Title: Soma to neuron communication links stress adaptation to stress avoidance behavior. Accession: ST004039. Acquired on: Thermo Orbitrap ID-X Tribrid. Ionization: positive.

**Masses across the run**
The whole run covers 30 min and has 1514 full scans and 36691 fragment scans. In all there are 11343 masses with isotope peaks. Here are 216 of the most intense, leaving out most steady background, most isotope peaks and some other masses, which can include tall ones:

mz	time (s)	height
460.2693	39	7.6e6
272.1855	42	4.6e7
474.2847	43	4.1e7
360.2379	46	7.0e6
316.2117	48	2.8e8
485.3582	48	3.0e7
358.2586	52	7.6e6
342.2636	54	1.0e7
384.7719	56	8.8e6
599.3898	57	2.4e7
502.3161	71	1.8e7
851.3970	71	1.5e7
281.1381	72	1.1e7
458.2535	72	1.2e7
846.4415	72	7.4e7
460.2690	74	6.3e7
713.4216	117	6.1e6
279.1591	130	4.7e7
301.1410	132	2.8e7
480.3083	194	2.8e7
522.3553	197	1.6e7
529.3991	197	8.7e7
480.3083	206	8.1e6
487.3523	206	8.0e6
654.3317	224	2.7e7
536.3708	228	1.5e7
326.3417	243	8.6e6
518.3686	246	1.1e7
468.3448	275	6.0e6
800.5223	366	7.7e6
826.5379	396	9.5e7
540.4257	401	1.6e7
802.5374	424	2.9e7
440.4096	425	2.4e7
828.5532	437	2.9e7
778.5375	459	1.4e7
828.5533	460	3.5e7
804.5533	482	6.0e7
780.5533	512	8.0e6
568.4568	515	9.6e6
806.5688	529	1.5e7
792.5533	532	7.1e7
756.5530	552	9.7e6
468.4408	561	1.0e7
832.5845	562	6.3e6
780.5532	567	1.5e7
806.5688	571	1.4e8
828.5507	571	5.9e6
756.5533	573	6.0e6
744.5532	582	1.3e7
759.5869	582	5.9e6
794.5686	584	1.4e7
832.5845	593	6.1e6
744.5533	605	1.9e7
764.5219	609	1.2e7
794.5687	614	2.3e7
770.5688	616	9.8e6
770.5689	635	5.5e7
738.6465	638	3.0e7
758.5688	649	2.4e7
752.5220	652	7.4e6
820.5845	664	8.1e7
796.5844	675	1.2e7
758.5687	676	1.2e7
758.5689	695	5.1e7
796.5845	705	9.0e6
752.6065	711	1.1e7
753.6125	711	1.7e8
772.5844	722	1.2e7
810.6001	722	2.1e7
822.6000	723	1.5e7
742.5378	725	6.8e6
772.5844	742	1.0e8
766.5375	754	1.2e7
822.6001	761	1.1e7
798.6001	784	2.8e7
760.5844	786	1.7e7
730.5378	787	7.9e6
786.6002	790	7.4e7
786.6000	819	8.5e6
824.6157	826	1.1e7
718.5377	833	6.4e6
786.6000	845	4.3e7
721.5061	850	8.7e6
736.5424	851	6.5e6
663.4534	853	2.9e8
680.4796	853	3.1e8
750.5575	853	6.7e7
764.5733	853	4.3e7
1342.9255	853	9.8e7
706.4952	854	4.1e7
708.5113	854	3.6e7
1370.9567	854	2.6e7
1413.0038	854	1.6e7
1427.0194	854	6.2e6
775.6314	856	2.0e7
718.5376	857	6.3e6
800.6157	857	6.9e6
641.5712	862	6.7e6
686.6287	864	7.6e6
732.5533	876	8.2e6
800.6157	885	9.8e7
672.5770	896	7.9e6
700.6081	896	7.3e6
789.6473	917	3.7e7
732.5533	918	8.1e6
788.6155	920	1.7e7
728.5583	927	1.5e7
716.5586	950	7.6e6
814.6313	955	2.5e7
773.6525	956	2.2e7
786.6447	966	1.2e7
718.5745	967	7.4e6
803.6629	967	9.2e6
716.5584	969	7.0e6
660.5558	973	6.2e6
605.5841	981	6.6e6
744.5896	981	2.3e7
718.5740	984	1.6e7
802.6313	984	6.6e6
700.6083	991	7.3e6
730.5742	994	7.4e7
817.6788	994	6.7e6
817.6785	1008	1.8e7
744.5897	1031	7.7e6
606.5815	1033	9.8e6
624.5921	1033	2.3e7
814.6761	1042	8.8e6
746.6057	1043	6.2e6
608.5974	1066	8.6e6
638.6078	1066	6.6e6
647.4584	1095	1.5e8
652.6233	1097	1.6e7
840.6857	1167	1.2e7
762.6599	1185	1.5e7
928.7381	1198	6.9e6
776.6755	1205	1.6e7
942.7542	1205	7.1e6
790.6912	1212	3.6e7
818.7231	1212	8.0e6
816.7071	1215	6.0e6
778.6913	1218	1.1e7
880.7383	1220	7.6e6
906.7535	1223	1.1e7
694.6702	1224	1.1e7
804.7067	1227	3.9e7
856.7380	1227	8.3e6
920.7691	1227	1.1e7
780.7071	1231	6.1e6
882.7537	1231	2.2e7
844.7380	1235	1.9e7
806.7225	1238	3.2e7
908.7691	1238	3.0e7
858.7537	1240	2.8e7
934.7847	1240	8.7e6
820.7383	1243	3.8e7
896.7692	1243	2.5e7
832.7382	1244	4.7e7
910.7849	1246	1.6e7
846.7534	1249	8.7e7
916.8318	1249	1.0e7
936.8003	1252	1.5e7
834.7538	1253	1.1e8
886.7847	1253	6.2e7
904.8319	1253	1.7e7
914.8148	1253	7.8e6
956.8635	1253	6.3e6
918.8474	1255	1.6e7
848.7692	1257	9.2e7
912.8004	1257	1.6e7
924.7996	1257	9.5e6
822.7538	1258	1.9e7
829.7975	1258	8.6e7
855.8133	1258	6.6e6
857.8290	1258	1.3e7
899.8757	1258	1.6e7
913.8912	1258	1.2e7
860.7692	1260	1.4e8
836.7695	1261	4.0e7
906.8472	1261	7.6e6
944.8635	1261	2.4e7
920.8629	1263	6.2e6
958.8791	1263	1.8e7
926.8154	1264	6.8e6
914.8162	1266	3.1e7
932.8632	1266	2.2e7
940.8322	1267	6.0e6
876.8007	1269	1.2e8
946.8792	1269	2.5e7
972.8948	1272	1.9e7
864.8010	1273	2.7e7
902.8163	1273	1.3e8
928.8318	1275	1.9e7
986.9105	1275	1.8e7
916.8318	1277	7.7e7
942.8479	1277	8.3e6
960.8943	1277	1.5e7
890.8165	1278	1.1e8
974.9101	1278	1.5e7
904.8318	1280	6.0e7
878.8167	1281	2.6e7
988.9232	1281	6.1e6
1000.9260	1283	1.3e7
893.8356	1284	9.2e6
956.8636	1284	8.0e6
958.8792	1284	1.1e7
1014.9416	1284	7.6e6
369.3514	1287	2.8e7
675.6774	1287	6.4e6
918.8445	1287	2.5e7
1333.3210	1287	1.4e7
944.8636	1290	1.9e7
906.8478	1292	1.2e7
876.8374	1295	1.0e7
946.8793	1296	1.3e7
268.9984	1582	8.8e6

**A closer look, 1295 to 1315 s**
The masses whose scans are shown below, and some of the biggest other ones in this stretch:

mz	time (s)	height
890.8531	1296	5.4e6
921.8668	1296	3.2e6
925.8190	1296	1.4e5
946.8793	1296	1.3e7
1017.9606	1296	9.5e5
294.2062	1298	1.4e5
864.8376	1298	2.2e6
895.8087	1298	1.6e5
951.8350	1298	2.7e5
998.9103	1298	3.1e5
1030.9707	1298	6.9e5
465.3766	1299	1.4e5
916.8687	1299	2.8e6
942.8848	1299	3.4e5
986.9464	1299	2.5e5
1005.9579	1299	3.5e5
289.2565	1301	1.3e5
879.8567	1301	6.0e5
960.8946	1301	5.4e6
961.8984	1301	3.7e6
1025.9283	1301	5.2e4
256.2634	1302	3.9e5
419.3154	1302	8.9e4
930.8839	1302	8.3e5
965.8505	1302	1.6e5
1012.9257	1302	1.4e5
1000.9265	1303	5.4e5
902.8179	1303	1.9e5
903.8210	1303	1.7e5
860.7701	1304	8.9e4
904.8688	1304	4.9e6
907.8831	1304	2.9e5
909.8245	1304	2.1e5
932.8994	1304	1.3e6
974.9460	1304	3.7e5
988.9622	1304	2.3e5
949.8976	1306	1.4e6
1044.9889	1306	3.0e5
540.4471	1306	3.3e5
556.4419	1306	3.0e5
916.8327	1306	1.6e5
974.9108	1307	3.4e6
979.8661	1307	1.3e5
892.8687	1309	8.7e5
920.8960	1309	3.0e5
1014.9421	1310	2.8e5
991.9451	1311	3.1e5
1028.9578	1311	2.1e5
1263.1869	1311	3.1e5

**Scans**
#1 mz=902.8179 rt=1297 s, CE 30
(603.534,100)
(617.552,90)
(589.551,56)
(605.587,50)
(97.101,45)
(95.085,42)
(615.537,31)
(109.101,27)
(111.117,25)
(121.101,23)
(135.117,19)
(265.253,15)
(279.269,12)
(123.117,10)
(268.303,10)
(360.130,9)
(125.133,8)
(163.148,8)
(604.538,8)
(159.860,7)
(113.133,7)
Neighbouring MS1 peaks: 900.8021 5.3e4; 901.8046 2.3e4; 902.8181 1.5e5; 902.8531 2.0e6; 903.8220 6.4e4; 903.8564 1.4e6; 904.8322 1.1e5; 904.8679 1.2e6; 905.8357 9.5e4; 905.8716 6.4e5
C57H108NO6+; most likely C57H104O6 as [M+NH4]+. No structure assigned.
Assigned peaks:
  605.587 = C40H77O3+
  603.534 = C39H71O4+
  265.253 = C18H33O+
  163.148 = C12H19+
  135.117 = C10H15+
  125.133 = C9H17+
  123.117 = C9H15+
  121.101 = C9H13+
  113.133 = C8H17+
  111.117 = C8H15+
  109.101 = C8H13+
  97.101 = C7H13+
  95.085 = C7H11+

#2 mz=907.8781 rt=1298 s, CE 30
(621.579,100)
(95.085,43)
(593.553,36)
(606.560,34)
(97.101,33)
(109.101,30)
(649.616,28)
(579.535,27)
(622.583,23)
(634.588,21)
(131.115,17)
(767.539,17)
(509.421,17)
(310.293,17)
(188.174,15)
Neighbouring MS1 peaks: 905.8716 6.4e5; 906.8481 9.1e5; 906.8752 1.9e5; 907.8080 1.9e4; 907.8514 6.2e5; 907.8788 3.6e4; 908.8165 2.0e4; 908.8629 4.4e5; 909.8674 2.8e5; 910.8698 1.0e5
Ion formula C57H115N2O5+; adduct and structure open. This ion alone may not settle the call.
Assigned peaks:
  621.579 = C40H77O4+
  579.535 = C37H71O4+
  109.101 = C8H13+
  97.101 = C7H13+
  95.085 = C7H11+

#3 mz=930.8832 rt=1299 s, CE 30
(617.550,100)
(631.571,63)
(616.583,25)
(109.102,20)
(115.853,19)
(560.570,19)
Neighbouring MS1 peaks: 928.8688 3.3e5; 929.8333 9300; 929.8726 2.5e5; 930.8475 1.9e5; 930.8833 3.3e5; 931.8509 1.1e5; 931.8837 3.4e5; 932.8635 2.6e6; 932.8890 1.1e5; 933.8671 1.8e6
Ion formula probably C60H116NO5+. This scan alone may not settle the call.

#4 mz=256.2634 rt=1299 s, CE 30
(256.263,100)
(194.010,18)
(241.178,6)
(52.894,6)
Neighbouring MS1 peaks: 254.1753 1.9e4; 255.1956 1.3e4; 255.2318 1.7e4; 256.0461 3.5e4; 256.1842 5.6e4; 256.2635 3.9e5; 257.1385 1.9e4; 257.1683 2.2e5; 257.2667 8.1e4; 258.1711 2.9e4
Ion formula probably C16H34NO+. This scan alone may not settle the call.

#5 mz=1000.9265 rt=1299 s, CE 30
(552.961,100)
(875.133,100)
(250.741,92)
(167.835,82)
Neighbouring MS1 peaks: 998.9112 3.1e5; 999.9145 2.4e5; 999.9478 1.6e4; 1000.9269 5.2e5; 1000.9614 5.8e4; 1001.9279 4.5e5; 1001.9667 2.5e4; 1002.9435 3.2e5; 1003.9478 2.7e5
Ion formula probably C64H122NO6+. This scan alone may not settle the call. Much of the strong signal is not assigned to this ion.

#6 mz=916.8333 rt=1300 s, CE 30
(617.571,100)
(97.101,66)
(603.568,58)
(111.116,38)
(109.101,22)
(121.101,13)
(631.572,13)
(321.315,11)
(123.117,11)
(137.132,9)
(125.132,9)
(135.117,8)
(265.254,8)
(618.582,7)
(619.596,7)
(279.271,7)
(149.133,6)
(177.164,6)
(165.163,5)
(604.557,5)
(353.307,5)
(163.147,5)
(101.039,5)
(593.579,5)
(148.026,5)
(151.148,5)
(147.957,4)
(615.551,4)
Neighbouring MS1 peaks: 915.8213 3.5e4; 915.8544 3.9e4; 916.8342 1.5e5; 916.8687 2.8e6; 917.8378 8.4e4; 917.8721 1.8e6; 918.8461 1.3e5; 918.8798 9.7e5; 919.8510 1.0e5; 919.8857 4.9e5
Ion formula probably C58H110NO6+.
Assigned peaks:
  618.582 = C40H76NO3+
  617.571 = C37H77O6+
  321.315 = C22H41O+
  177.164 = C13H21+
  165.163 = C12H21+
  163.147 = C12H19+
  151.148 = C11H19+
  149.133 = C11H17+
  137.132 = C10H17+
  135.117 = C10H15+
  125.132 = C9H17+
  123.117 = C9H15+
  121.101 = C9H13+
  111.116 = C8H15+
  109.101 = C8H13+
  97.101 = C7H13+

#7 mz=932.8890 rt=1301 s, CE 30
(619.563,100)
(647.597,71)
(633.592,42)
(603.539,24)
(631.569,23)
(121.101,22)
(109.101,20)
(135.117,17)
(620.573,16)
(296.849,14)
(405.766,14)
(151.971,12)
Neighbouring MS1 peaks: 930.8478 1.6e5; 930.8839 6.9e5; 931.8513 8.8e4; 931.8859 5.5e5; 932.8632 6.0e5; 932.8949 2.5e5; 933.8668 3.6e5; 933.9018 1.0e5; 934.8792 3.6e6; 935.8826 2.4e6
Ion formula probably C60H116NO5+. The selected precursor is its M+2 isotope peak. The spectrum may be mixed.

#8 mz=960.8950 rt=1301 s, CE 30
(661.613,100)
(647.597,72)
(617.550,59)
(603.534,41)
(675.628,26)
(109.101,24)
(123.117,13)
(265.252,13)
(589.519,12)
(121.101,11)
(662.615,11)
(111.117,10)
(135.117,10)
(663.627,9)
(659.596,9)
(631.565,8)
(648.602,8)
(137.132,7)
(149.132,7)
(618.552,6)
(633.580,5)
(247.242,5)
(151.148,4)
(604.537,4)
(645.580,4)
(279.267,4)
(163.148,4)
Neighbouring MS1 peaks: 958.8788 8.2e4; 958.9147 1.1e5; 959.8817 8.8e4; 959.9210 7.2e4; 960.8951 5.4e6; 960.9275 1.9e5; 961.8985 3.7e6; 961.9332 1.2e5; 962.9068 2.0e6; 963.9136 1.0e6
[M+NH4]+ of TG 58:2, C61H114O6 (rule-based lipid annotation). Sum composition; the individual chains are not resolved.
Assigned peaks:
  675.628 = C44H83O4+
  663.627 = C43H83O4+
  661.613 = C43H81O4+
  659.596 = C43H79O4+
  647.597 = C42H79O4+
  645.580 = C42H77O4+
  633.580 = C41H77O4+
  631.565 = C41H75O4+
  617.550 = C40H73O4+
  603.534 = C39H71O4+
  589.519 = C38H69O4+
  279.267 = C19H35O+
  265.252 = C18H33O+
  247.242 = C18H31+
  163.148 = C12H19+
  151.148 = C11H19+
  149.132 = C11H17+
  137.132 = C10H17+
  135.117 = C10H15+
  123.117 = C9H15+
  121.101 = C9H13+
  111.117 = C8H15+
  109.101 = C8H13+

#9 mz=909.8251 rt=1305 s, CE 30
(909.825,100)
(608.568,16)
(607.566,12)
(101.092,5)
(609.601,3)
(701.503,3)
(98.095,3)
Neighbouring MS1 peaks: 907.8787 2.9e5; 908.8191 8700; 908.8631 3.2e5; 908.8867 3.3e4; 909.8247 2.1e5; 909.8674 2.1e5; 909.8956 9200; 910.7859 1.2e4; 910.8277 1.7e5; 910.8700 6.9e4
Ion formula C58H110NaO5+; adduct and structure open. This ion alone may not settle the call. The spectrum may be mixed.

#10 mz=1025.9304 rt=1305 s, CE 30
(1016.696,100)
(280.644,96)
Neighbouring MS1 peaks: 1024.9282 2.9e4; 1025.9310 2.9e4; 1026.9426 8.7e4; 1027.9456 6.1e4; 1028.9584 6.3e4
Ion formula probably C66H122NO6+. The selected precursor is its M+1 isotope peak.

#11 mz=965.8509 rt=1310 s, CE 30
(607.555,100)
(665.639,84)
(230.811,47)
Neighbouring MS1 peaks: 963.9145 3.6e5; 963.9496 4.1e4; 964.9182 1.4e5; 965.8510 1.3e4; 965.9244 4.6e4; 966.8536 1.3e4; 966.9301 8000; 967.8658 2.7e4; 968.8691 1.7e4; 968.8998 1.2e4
Comes out with scan 8, and together they fit one molecule, C61H114O6, as [M+NH4]+ there and [M+Na]+ here. That would make the ion C61H114NaO6+.

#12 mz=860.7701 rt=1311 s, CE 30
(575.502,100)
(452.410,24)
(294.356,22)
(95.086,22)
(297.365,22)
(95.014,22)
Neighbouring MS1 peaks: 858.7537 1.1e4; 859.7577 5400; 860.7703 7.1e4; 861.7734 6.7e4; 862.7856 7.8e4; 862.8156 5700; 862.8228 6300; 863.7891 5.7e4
Ion formula probably C54H102NO6+. Likely class: Glycerolipids.
Assigned peaks:
  575.502 = C37H67O4+
  452.410 = C28H54NO3+
  95.086 = C7H11+

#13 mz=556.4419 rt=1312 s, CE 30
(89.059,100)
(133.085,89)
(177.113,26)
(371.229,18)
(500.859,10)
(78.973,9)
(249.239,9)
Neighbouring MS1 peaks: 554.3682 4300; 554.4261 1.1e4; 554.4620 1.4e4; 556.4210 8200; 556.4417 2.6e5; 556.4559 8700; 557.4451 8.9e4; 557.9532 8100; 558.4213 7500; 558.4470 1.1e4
[M+NH4]+ of C28H58O9; probably Octaethylene glycol monododecyl ether, CCCCCCCCCCCCOCCOCCOCCOCCOCCOCCOCCOCCO or a near isomer.
Assigned peaks:
  133.085 = C6H13O3+
  89.059 = C4H9O2+

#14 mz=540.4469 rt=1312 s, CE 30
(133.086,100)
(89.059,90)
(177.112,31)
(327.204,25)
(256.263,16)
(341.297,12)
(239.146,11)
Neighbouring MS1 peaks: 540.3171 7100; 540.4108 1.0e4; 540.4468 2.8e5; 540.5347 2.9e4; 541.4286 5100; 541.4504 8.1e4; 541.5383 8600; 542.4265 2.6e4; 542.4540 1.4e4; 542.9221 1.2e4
[M+NH4]+ of C28H58O8; a weak lead is CCCCCCCCCCCCCCOCCOCCOCCOCCOCCOCCOCCO or something close to it. Likely class: Organooxygen compounds.
Assigned peaks:
  256.263 = C16H34NO+

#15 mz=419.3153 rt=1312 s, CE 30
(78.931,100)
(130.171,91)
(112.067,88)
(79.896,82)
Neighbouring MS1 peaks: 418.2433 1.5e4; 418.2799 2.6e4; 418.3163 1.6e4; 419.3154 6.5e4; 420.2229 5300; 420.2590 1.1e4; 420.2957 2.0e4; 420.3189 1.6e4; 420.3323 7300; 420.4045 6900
Ion formula probably C26H43O4+. This scan alone may not settle the call. Much of the strong signal is not assigned to this ion.

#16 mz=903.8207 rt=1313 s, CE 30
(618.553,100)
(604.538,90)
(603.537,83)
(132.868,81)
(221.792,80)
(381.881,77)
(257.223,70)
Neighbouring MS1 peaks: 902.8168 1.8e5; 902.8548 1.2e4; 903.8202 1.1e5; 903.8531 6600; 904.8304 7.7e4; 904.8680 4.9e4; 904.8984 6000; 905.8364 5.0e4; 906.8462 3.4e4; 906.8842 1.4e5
Ion formula C57H108NO6+; adduct and structure open. The selected precursor is its M+1 isotope peak.

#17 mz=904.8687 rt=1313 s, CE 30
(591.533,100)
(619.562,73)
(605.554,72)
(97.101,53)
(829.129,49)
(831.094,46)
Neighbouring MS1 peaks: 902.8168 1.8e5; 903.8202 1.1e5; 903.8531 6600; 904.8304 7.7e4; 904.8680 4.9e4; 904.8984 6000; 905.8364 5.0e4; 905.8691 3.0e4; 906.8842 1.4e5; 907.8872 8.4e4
Ion formula probably C58H114NO5+. The spectrum may be mixed.

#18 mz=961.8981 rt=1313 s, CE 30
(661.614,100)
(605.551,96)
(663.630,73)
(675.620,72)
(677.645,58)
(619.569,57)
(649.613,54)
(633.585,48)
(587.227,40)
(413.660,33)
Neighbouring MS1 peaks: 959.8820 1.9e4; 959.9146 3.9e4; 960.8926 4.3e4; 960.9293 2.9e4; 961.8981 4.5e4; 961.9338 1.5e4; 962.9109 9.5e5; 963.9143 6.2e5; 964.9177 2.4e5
Ion formula C61H118NO6+; adduct and structure open. The selected precursor is its M+1 isotope peak.

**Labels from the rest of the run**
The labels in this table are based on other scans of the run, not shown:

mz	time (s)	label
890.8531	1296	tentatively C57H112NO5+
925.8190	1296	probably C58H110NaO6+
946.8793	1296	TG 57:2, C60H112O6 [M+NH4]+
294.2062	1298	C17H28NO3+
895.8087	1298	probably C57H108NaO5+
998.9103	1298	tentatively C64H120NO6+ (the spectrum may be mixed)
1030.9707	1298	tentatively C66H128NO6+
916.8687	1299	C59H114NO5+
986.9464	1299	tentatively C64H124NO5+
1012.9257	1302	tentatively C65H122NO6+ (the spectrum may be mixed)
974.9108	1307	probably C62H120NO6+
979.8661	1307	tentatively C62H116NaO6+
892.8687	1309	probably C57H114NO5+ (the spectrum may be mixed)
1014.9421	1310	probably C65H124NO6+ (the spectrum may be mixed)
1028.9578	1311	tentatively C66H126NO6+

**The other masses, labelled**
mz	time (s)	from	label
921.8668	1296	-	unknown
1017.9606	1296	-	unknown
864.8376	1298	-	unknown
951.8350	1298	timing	probably [M+Na]+ of the molecule that gives 946.8793 (TG 57:2)
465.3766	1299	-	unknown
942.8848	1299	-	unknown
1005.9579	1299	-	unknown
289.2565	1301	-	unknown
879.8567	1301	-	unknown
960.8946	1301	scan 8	TG 58:2, C61H114O6 [M+NH4]+
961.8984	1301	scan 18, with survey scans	probably an isotope peak of 960.8946
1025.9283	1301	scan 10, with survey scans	probably an isotope peak of 1024.9259
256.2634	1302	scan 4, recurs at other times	tentatively C16H34NO+ (perhaps background, or a peak's tail)
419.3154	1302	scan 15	tentatively C26H43O4+ (the spectrum may be mixed)
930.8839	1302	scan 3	tentatively C60H116NO5+
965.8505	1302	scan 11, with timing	probably [M+Na]+ of the molecule that gives 960.8946 (TG 58:2)
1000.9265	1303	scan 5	tentatively C64H122NO6+ (the spectrum may be mixed)
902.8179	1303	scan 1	probably C57H104O6 [M+NH4]+
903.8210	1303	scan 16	perhaps an isotope peak of C57H108NO6+
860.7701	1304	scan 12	tentatively C54H102NO6+
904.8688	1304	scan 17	tentatively C58H114NO5+ (the spectrum may be mixed)
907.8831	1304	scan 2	probably C57H115N2O5+
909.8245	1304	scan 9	probably C58H110NaO5+ (the spectrum may be mixed)
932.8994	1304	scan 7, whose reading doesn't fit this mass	unknown
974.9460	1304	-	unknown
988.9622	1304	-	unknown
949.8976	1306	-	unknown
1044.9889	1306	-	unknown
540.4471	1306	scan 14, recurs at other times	tentatively CCCCCCCCCCCCCCOCCOCCOCCOCCOCCOCCOCCO or an isomer, C28H58O8 [M+NH4]+, usually a lab contaminant (perhaps background, or a peak's tail)
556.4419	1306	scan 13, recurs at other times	likely Octaethylene glycol monododecyl ether or an isomer, C28H58O9 [M+NH4]+, usually a lab contaminant (perhaps background, or a peak's tail)
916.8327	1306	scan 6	tentatively C58H110NO6+
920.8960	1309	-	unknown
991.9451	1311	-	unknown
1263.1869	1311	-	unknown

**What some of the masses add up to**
- At 1296 s, 2 masses probably come from one molecule, TG 57:2 (C60H112O6): 946.8793 [M+NH4]+ and 951.8350 [M+Na]+.
- At 1301 s, 2 masses probably come from one molecule, TG 58:2 (C61H114O6): 960.8946 [M+NH4]+ and 965.8505 [M+Na]+.